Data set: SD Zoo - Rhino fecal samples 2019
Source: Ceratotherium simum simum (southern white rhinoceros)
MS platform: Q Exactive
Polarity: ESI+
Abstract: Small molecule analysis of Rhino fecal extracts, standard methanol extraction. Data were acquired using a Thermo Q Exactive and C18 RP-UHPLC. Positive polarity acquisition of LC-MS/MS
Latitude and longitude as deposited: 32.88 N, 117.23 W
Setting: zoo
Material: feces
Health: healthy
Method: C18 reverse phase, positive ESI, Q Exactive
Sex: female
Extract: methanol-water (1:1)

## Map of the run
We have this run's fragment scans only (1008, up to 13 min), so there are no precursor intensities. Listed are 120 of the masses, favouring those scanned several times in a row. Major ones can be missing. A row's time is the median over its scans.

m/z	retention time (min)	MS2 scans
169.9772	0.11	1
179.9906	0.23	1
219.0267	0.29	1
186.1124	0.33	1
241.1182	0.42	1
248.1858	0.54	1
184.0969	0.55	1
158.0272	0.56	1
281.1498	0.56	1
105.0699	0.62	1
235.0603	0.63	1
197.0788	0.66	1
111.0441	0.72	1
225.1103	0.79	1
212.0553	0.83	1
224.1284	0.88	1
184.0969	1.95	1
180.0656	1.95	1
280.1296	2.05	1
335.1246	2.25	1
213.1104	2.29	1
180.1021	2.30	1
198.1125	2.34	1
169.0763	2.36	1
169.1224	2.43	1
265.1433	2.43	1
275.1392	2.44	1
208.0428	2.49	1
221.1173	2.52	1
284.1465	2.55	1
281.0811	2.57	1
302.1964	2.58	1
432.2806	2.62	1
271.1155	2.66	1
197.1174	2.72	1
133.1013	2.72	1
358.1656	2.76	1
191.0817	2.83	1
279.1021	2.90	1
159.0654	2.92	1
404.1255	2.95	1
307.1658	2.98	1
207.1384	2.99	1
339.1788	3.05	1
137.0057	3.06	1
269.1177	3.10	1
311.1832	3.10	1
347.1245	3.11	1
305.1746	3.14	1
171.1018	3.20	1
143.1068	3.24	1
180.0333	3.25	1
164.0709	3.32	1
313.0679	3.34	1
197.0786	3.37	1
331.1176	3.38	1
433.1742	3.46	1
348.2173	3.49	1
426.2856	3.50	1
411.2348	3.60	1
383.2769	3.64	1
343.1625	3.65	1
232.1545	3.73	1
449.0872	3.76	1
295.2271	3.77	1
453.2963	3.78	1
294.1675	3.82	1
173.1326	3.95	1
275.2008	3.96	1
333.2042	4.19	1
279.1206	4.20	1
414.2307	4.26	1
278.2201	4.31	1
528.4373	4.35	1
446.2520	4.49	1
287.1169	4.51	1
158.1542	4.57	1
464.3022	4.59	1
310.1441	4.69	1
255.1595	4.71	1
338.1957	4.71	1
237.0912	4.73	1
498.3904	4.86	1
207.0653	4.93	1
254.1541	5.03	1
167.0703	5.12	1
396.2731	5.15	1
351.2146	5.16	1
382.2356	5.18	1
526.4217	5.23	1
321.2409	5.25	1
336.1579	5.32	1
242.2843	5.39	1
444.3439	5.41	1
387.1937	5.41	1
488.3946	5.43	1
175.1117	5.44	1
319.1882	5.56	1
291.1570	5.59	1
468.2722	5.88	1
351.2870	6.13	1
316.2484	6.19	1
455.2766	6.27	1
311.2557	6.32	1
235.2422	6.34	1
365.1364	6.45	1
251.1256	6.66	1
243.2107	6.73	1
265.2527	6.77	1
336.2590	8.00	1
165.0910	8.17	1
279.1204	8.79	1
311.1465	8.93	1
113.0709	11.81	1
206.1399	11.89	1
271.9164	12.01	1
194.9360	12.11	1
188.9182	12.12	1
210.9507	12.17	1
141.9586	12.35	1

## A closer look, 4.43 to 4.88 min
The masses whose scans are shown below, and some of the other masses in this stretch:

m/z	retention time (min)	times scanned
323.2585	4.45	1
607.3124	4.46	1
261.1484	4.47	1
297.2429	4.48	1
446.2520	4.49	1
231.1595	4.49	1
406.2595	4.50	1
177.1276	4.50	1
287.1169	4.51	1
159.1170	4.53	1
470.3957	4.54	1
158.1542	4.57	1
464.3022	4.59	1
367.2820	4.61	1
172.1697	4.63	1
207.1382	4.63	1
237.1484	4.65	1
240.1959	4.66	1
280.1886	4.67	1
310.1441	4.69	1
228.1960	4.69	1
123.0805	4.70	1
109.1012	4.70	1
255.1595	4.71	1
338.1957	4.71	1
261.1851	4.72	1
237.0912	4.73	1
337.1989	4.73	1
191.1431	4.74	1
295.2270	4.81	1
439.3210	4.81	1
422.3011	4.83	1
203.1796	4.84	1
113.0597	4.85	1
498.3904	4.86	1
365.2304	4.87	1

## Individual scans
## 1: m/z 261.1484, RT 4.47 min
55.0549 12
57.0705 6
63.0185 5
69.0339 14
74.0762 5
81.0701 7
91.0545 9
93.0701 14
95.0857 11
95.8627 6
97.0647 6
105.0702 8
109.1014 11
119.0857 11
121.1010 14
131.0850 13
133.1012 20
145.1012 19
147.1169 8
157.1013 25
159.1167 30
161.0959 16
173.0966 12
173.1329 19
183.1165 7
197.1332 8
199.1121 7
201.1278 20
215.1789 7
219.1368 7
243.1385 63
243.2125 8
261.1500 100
Composition C16H21O3+; not identified further. Confidence 1.00.
Peak formulas, by exact mass: 55.0549 = C4H7+; 57.0705 = C4H9+; 69.0339 = C4H5O+; 81.0701 = C6H9+; 91.0545 = C7H7+; 93.0701 = C7H9+; 95.0857 = C7H11+; 97.0647 = C6H9O+; 105.0702 = C8H9+; 109.1014 = C8H13+; 119.0857 = C9H11+; 121.1010 = C9H13+; 131.0850 = C10H11+; 133.1012 = C10H13+; 145.1012 = C11H13+; 147.1169 = C11H15+; 157.1013 = C12H13+; 159.1167 = C12H15+; 161.0959 = C11H13O+; 173.0966 = C12H13O+; 173.1329 = C13H17+; 183.1165 = C14H15+; 197.1332 = C15H17+; 199.1121 = C14H15O+; 201.1278 = C14H17O+; 243.1385 = C16H19O2+; 261.1500 = C16H21O3+ (precursor)

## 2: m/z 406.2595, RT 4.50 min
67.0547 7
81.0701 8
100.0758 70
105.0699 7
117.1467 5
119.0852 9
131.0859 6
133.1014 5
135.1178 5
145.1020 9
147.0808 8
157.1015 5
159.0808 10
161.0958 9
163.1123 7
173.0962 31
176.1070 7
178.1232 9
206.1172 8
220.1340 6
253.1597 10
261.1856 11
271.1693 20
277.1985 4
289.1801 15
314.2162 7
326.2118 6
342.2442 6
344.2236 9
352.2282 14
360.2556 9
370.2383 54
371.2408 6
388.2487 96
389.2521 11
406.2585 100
Composition C23H36NO5+; not identified further. Confidence 0.99.
Peak formulas, by exact mass: 67.0547 = C5H7+; 81.0701 = C6H9+; 100.0758 = C5H10NO+; 105.0699 = C8H9+; 119.0852 = C9H11+; 131.0859 = C10H11+; 133.1014 = C10H13+; 135.1178 = C10H15+; 145.1020 = C11H13+; 147.0808 = C10H11O+; 157.1015 = C12H13+; 159.0808 = C11H11O+; 161.0958 = C11H13O+; 163.1123 = C11H15O+; 173.0962 = C12H13O+; 176.1070 = C11H14NO+; 178.1232 = C11H16NO+; 206.1172 = C12H16NO2+; 220.1340 = C13H18NO2+; 261.1856 = C17H25O2+; 271.1693 = C18H23O2+; 289.1801 = C18H25O3+; 326.2118 = C21H28NO2+; 342.2442 = C22H32NO2+; 352.2282 = C23H30NO2+; 370.2383 = C23H32NO3+; 388.2487 = C23H34NO4+; 406.2585 = C23H36NO5+ (precursor)

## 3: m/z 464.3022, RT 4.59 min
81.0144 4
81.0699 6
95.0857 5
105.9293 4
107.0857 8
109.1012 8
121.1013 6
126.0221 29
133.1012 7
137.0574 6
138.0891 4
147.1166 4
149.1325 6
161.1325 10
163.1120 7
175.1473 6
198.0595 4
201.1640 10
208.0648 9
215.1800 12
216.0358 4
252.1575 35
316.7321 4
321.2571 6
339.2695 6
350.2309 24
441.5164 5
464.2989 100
Small ions: 163.1120 C11H15O+, 161.1325 C12H17+, 149.1325 C11H17+, 147.1166 C11H15+, 133.1012 C10H13+, 121.1013 C9H13+, 109.1012 C8H13+, 107.0857 C8H11+, 95.0857 C7H11+, 81.0699 C6H9+.

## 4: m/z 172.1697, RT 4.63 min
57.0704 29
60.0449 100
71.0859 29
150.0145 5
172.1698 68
Likely formula C10H21NO ([M+H]+, ion C10H22NO+). Confidence 0.99.
Ranked candidates for C10H21NO [M+H]+: N-octan-3-ylacetamide, CCCCCC(CC)NC(C)=O 0.10; not listed 0.90
Peak formulas, by exact mass: 57.0704 = C4H9+; 60.0449 = C2H6NO+; 71.0859 = C5H11+; 172.1698 = C10H22NO+ (precursor)

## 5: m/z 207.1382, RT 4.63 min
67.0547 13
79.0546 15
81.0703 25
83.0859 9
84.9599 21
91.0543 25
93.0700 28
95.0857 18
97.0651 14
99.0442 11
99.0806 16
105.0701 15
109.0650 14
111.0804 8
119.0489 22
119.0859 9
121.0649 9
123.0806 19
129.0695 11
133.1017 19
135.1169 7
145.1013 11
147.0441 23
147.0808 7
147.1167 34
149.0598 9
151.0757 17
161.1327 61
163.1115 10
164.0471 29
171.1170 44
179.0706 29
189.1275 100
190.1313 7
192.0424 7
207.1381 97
Composition C13H19O2+; not identified further. Confidence 1.00.
Peak formulas, by exact mass: 67.0547 = C5H7+; 79.0546 = C6H7+; 81.0703 = C6H9+; 83.0859 = C6H11+; 91.0543 = C7H7+; 93.0700 = C7H9+; 95.0857 = C7H11+; 97.0651 = C6H9O+; 99.0442 = C5H7O2+; 99.0806 = C6H11O+; 105.0701 = C8H9+; 109.0650 = C7H9O+; 111.0804 = C7H11O+; 119.0489 = C8H7O+; 119.0859 = C9H11+; 121.0649 = C8H9O+; 123.0806 = C8H11O+; 129.0695 = C10H9+; 133.1017 = C10H13+; 135.1169 = C10H15+; 145.1013 = C11H13+; 147.0808 = C10H11O+; 147.1167 = C11H15+; 149.0598 = C9H9O2+; 151.0757 = C9H11O2+; 161.1327 = C12H17+; 163.1115 = C11H15O+; 171.1170 = C13H15+; 189.1275 = C13H17O+; 207.1381 = C13H19O2+ (precursor)

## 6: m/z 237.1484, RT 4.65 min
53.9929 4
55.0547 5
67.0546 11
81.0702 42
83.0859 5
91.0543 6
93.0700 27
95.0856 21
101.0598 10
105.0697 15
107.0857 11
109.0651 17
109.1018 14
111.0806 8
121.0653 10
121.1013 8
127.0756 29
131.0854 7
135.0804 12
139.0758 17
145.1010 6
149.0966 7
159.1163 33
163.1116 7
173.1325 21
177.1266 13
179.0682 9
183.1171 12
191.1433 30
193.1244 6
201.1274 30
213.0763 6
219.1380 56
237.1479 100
Composition C14H21O3+; not identified further. Confidence 0.99.
Peak formulas, by exact mass: 55.0547 = C4H7+; 67.0546 = C5H7+; 81.0702 = C6H9+; 83.0859 = C6H11+; 91.0543 = C7H7+; 93.0700 = C7H9+; 95.0856 = C7H11+; 101.0598 = C5H9O2+; 105.0697 = C8H9+; 107.0857 = C8H11+; 109.0651 = C7H9O+; 109.1018 = C8H13+; 111.0806 = C7H11O+; 121.0653 = C8H9O+; 121.1013 = C9H13+; 127.0756 = C7H11O2+; 131.0854 = C10H11+; 135.0804 = C9H11O+; 139.0758 = C8H11O2+; 145.1010 = C11H13+; 149.0966 = C10H13O+; 159.1163 = C12H15+; 163.1116 = C11H15O+; 173.1325 = C13H17+; 177.1266 = C12H17O+; 183.1171 = C14H15+; 191.1433 = C13H19O+; 201.1274 = C14H17O+; 219.1380 = C14H19O2+; 237.1479 = C14H21O3+ (precursor)

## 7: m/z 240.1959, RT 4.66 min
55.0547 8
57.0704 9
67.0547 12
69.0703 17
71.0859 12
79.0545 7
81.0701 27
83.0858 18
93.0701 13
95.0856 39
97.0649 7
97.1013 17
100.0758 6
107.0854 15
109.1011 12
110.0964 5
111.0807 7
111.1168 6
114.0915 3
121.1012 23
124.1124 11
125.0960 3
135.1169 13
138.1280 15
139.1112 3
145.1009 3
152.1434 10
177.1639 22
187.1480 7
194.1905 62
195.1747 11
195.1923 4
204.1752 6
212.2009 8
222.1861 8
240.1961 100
Composition C14H26NO2+; not identified further. Confidence 1.00.
Ranked candidates: 14-amino-14-oxotetradecanoic acid, NC(=O)CCCCCCCCCCCCC(=O)O as [M+H-H2O]+ (in silico) 0.11; azacyclopentadecane-2,15-dione, O=C1CCCCCCCCCCCCC(=O)N1 as [M+H]+ 0.09; 13-cyanotridecanoic acid, N#CCCCCCCCCCCCCC(=O)O as [M+H]+ 0.05; not listed 0.75
Peak formulas, by exact mass: 55.0547 = C4H7+; 57.0704 = C4H9+; 67.0547 = C5H7+; 69.0703 = C5H9+; 71.0859 = C5H11+; 79.0545 = C6H7+; 81.0701 = C6H9+; 83.0858 = C6H11+; 93.0701 = C7H9+; 95.0856 = C7H11+; 97.0649 = C6H9O+; 97.1013 = C7H13+; 100.0758 = C5H10NO+; 107.0854 = C8H11+; 109.1011 = C8H13+; 110.0964 = C7H12N+; 111.0807 = C7H11O+; 111.1168 = C8H15+; 114.0915 = C6H12NO+; 121.1012 = C9H13+; 124.1124 = C8H14N+; 125.0960 = C8H13O+; 135.1169 = C10H15+; 138.1280 = C9H16N+; 139.1112 = C9H15O+; 145.1009 = C11H13+; 152.1434 = C10H18N+; 177.1639 = C13H21+; 187.1480 = C14H19+; 194.1905 = C13H24N+; 195.1747 = C13H23O+; 204.1752 = C14H22N+; 212.2009 = C13H26NO+; 222.1861 = C14H24NO+; 240.1961 = C14H26NO2+ (precursor)

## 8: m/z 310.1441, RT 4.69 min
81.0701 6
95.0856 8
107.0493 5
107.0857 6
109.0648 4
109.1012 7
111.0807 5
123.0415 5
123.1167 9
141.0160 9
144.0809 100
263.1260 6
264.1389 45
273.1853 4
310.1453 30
Likely formula C19H19NO3 ([M+H]+, ion C19H20NO3+). Confidence 0.95. Likely class: Indoles and derivatives.
Peak formulas, by exact mass: 81.0701 = C6H9+; 95.0856 = C7H11+; 107.0493 = C7H7O+; 107.0857 = C8H11+; 109.0648 = C7H9O+; 109.1012 = C8H13+; 111.0807 = C7H11O+; 123.1167 = C9H15+; 144.0809 = C10H10N+; 264.1389 = C18H18NO+; 310.1453 = C19H20NO3+ (precursor)

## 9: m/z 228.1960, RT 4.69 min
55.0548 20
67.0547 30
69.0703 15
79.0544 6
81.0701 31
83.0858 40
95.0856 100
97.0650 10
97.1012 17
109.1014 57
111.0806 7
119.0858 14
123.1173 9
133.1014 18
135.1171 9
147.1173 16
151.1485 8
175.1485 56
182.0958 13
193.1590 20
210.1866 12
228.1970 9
Composition C13H26NO2+; not identified further. Confidence 1.00.
Peak formulas, by exact mass: 55.0548 = C4H7+; 67.0547 = C5H7+; 69.0703 = C5H9+; 79.0544 = C6H7+; 81.0701 = C6H9+; 83.0858 = C6H11+; 95.0856 = C7H11+; 97.0650 = C6H9O+; 97.1012 = C7H13+; 109.1014 = C8H13+; 111.0806 = C7H11O+; 119.0858 = C9H11+; 123.1173 = C9H15+; 133.1014 = C10H13+; 135.1171 = C10H15+; 147.1173 = C11H15+; 151.1485 = C11H19+; 175.1485 = C13H19+; 193.1590 = C13H21O+; 228.1970 = C13H26NO2+ (precursor)

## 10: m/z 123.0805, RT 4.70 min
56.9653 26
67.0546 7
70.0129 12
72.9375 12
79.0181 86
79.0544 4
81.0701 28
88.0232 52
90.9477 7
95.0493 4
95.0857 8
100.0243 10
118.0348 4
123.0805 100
Likely formula C8H10O ([M+H]+, ion C8H11O+). Confidence 0.98. Likely class: Benzene and substituted derivatives.
Ranked candidates for C8H10O [M+H]+: 4-Methylbenzyl alcohol, Cc1ccc(CO)cc1 0.09; Benzyl methyl ether, COCc1ccccc1 0.06; 1-Phenylethanol, CC(O)c1ccccc1 0.05; 2-Methylbenzyl alcohol, Cc1ccccc1CO 0.05; 2-Phenylethanol, OCCc1ccccc1 0.04; not listed 0.71
Peak formulas, by exact mass: 67.0546 = C5H7+; 79.0181 = C5H3O+; 79.0544 = C6H7+; 81.0701 = C6H9+; 95.0493 = C6H7O+; 95.0857 = C7H11+; 123.0805 = C8H11O+ (precursor)

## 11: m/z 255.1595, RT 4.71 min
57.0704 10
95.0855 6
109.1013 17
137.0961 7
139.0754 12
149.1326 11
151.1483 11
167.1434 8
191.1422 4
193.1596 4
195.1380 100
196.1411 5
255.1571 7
Composition C14H23O4+; not identified further. Confidence 0.99.
Peak formulas, by exact mass: 57.0704 = C4H9+; 95.0855 = C7H11+; 109.1013 = C8H13+; 137.0961 = C9H13O+; 139.0754 = C8H11O2+; 149.1326 = C11H17+; 151.1483 = C11H19+; 167.1434 = C11H19O+; 193.1596 = C13H21O+; 195.1380 = C12H19O2+; 255.1571 = C14H23O4+ (precursor)

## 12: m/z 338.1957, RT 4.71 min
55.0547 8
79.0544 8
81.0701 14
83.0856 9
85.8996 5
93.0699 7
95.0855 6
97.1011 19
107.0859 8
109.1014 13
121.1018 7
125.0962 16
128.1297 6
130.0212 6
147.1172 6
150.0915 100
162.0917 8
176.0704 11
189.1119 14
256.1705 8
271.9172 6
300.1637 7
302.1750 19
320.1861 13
Losses from the precursor: H2O to 320.1861, 2 H2O to 302.1750. Formula candidates: C18H28NO5+ 0.90. The first would be C18H27NO5 as [M+H]+. Under C18H28NO5+: fragments: 320.1861 C18H26NO4+, 302.1750 C18H24NO3+, 256.1705 C17H22NO+, 189.1119 C9H17O4+, 176.0704 C10H10NO2+, 162.0917 C10H12NO+, 150.0915 C9H12NO+, 147.1172 C11H15+, 125.0962 C8H13O+, 121.1018 C9H13+, 109.1014 C8H13+, 107.0859 C8H11+, 97.1011 C7H13+, 95.0855 C7H11+, 93.0699 C7H9+, 83.0856 C6H11+, 81.0701 C6H9+, 79.0544 C6H7+, 55.0547 C4H7+.

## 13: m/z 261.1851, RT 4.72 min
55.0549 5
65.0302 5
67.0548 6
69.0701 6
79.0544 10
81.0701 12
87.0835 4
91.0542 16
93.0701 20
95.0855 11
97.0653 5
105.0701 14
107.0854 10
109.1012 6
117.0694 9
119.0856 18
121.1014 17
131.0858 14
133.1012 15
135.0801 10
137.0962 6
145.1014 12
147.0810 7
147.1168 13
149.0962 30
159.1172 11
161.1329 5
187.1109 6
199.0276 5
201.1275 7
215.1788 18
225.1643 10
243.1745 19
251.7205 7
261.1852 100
Composition C17H25O2+; not identified further. Confidence 1.00.
Peak formulas, by exact mass: 55.0549 = C4H7+; 67.0548 = C5H7+; 69.0701 = C5H9+; 79.0544 = C6H7+; 81.0701 = C6H9+; 91.0542 = C7H7+; 93.0701 = C7H9+; 95.0855 = C7H11+; 97.0653 = C6H9O+; 105.0701 = C8H9+; 107.0854 = C8H11+; 109.1012 = C8H13+; 117.0694 = C9H9+; 119.0856 = C9H11+; 121.1014 = C9H13+; 131.0858 = C10H11+; 133.1012 = C10H13+; 135.0801 = C9H11O+; 137.0962 = C9H13O+; 145.1014 = C11H13+; 147.0810 = C10H11O+; 147.1168 = C11H15+; 149.0962 = C10H13O+; 159.1172 = C12H15+; 161.1329 = C12H17+; 201.1275 = C14H17O+; 215.1788 = C16H23+; 225.1643 = C17H21+; 243.1745 = C17H23O+; 261.1852 = C17H25O2+ (precursor)

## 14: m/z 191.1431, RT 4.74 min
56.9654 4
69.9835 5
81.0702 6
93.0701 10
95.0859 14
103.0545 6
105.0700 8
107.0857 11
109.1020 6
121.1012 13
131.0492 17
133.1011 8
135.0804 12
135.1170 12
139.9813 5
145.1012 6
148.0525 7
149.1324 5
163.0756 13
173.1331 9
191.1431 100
Composition C13H19O+; not identified further. Confidence 1.00.
Peak formulas, by exact mass: 81.0702 = C6H9+; 93.0701 = C7H9+; 95.0859 = C7H11+; 103.0545 = C8H7+; 105.0700 = C8H9+; 107.0857 = C8H11+; 109.1020 = C8H13+; 121.1012 = C9H13+; 133.1011 = C10H13+; 135.0804 = C9H11O+; 135.1170 = C10H15+; 145.1012 = C11H13+; 149.1324 = C11H17+; 173.1331 = C13H17+; 191.1431 = C13H19O+ (precursor)

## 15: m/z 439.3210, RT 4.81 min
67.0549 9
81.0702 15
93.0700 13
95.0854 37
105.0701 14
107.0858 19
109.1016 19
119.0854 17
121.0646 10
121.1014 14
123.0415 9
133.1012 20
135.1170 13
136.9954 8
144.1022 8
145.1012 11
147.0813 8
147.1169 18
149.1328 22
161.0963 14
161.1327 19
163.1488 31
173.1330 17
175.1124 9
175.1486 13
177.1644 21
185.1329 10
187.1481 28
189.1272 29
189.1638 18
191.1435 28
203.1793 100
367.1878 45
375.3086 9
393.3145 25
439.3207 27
Tentative composition C29H43O3+. Confidence 0.88.
Peak formulas, by exact mass: 67.0549 = C5H7+; 81.0702 = C6H9+; 93.0700 = C7H9+; 95.0854 = C7H11+; 105.0701 = C8H9+; 107.0858 = C8H11+; 109.1016 = C8H13+; 119.0854 = C9H11+; 121.0646 = C8H9O+; 121.1014 = C9H13+; 133.1012 = C10H13+; 135.1170 = C10H15+; 145.1012 = C11H13+; 147.0813 = C10H11O+; 147.1169 = C11H15+; 149.1328 = C11H17+; 161.0963 = C11H13O+; 161.1327 = C12H17+; 163.1488 = C12H19+; 173.1330 = C13H17+; 175.1124 = C12H15O+; 175.1486 = C13H19+; 177.1644 = C13H21+; 185.1329 = C14H17+; 187.1481 = C14H19+; 189.1272 = C13H17O+; 189.1638 = C14H21+; 191.1435 = C13H19O+; 203.1793 = C15H23+; 393.3145 = C28H41O+; 439.3207 = C29H43O3+ (precursor)

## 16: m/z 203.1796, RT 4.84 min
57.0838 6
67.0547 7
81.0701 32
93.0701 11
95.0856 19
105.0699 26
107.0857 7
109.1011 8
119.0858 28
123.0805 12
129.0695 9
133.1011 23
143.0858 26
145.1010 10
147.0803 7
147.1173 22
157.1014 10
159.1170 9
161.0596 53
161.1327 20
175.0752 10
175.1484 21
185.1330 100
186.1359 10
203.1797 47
Composition C15H23+; not identified further. Confidence 0.98.
Peak formulas, by exact mass: 67.0547 = C5H7+; 81.0701 = C6H9+; 93.0701 = C7H9+; 95.0856 = C7H11+; 105.0699 = C8H9+; 107.0857 = C8H11+; 109.1011 = C8H13+; 119.0858 = C9H11+; 133.1011 = C10H13+; 145.1010 = C11H13+; 147.1173 = C11H15+; 159.1170 = C12H15+; 161.1327 = C12H17+; 175.1484 = C13H19+; 203.1797 = C15H23+ (precursor)

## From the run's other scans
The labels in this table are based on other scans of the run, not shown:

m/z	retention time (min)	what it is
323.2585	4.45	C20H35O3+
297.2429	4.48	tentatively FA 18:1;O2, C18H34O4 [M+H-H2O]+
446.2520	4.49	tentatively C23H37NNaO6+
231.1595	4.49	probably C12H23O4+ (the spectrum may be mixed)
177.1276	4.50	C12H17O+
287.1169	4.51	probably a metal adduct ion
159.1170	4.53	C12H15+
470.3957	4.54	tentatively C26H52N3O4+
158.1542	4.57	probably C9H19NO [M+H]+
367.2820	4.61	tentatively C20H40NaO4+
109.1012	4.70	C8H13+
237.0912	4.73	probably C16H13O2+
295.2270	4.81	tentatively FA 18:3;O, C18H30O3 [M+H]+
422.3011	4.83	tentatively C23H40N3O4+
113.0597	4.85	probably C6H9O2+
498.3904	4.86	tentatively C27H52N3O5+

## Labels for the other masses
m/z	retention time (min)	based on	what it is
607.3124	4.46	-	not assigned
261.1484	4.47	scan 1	C16H21O3+
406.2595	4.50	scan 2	C23H36NO5+
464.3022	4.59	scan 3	not assigned
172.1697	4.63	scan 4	probably C10H21NO [M+H]+
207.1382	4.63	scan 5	C13H19O2+
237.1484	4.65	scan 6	C14H21O3+
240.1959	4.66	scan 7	C14H26NO2+
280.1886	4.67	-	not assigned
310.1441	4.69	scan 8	probably C19H19NO3 [M+H]+
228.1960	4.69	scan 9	C13H26NO2+
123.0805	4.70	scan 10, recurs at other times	probably C8H10O [M+H]+ (perhaps background, or a peak's tail)
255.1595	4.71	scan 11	C14H23O4+
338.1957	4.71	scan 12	not assigned
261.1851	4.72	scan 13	C17H25O2+
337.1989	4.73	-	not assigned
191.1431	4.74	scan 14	C13H19O+
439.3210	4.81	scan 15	tentatively C29H43O3+
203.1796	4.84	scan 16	C15H23+
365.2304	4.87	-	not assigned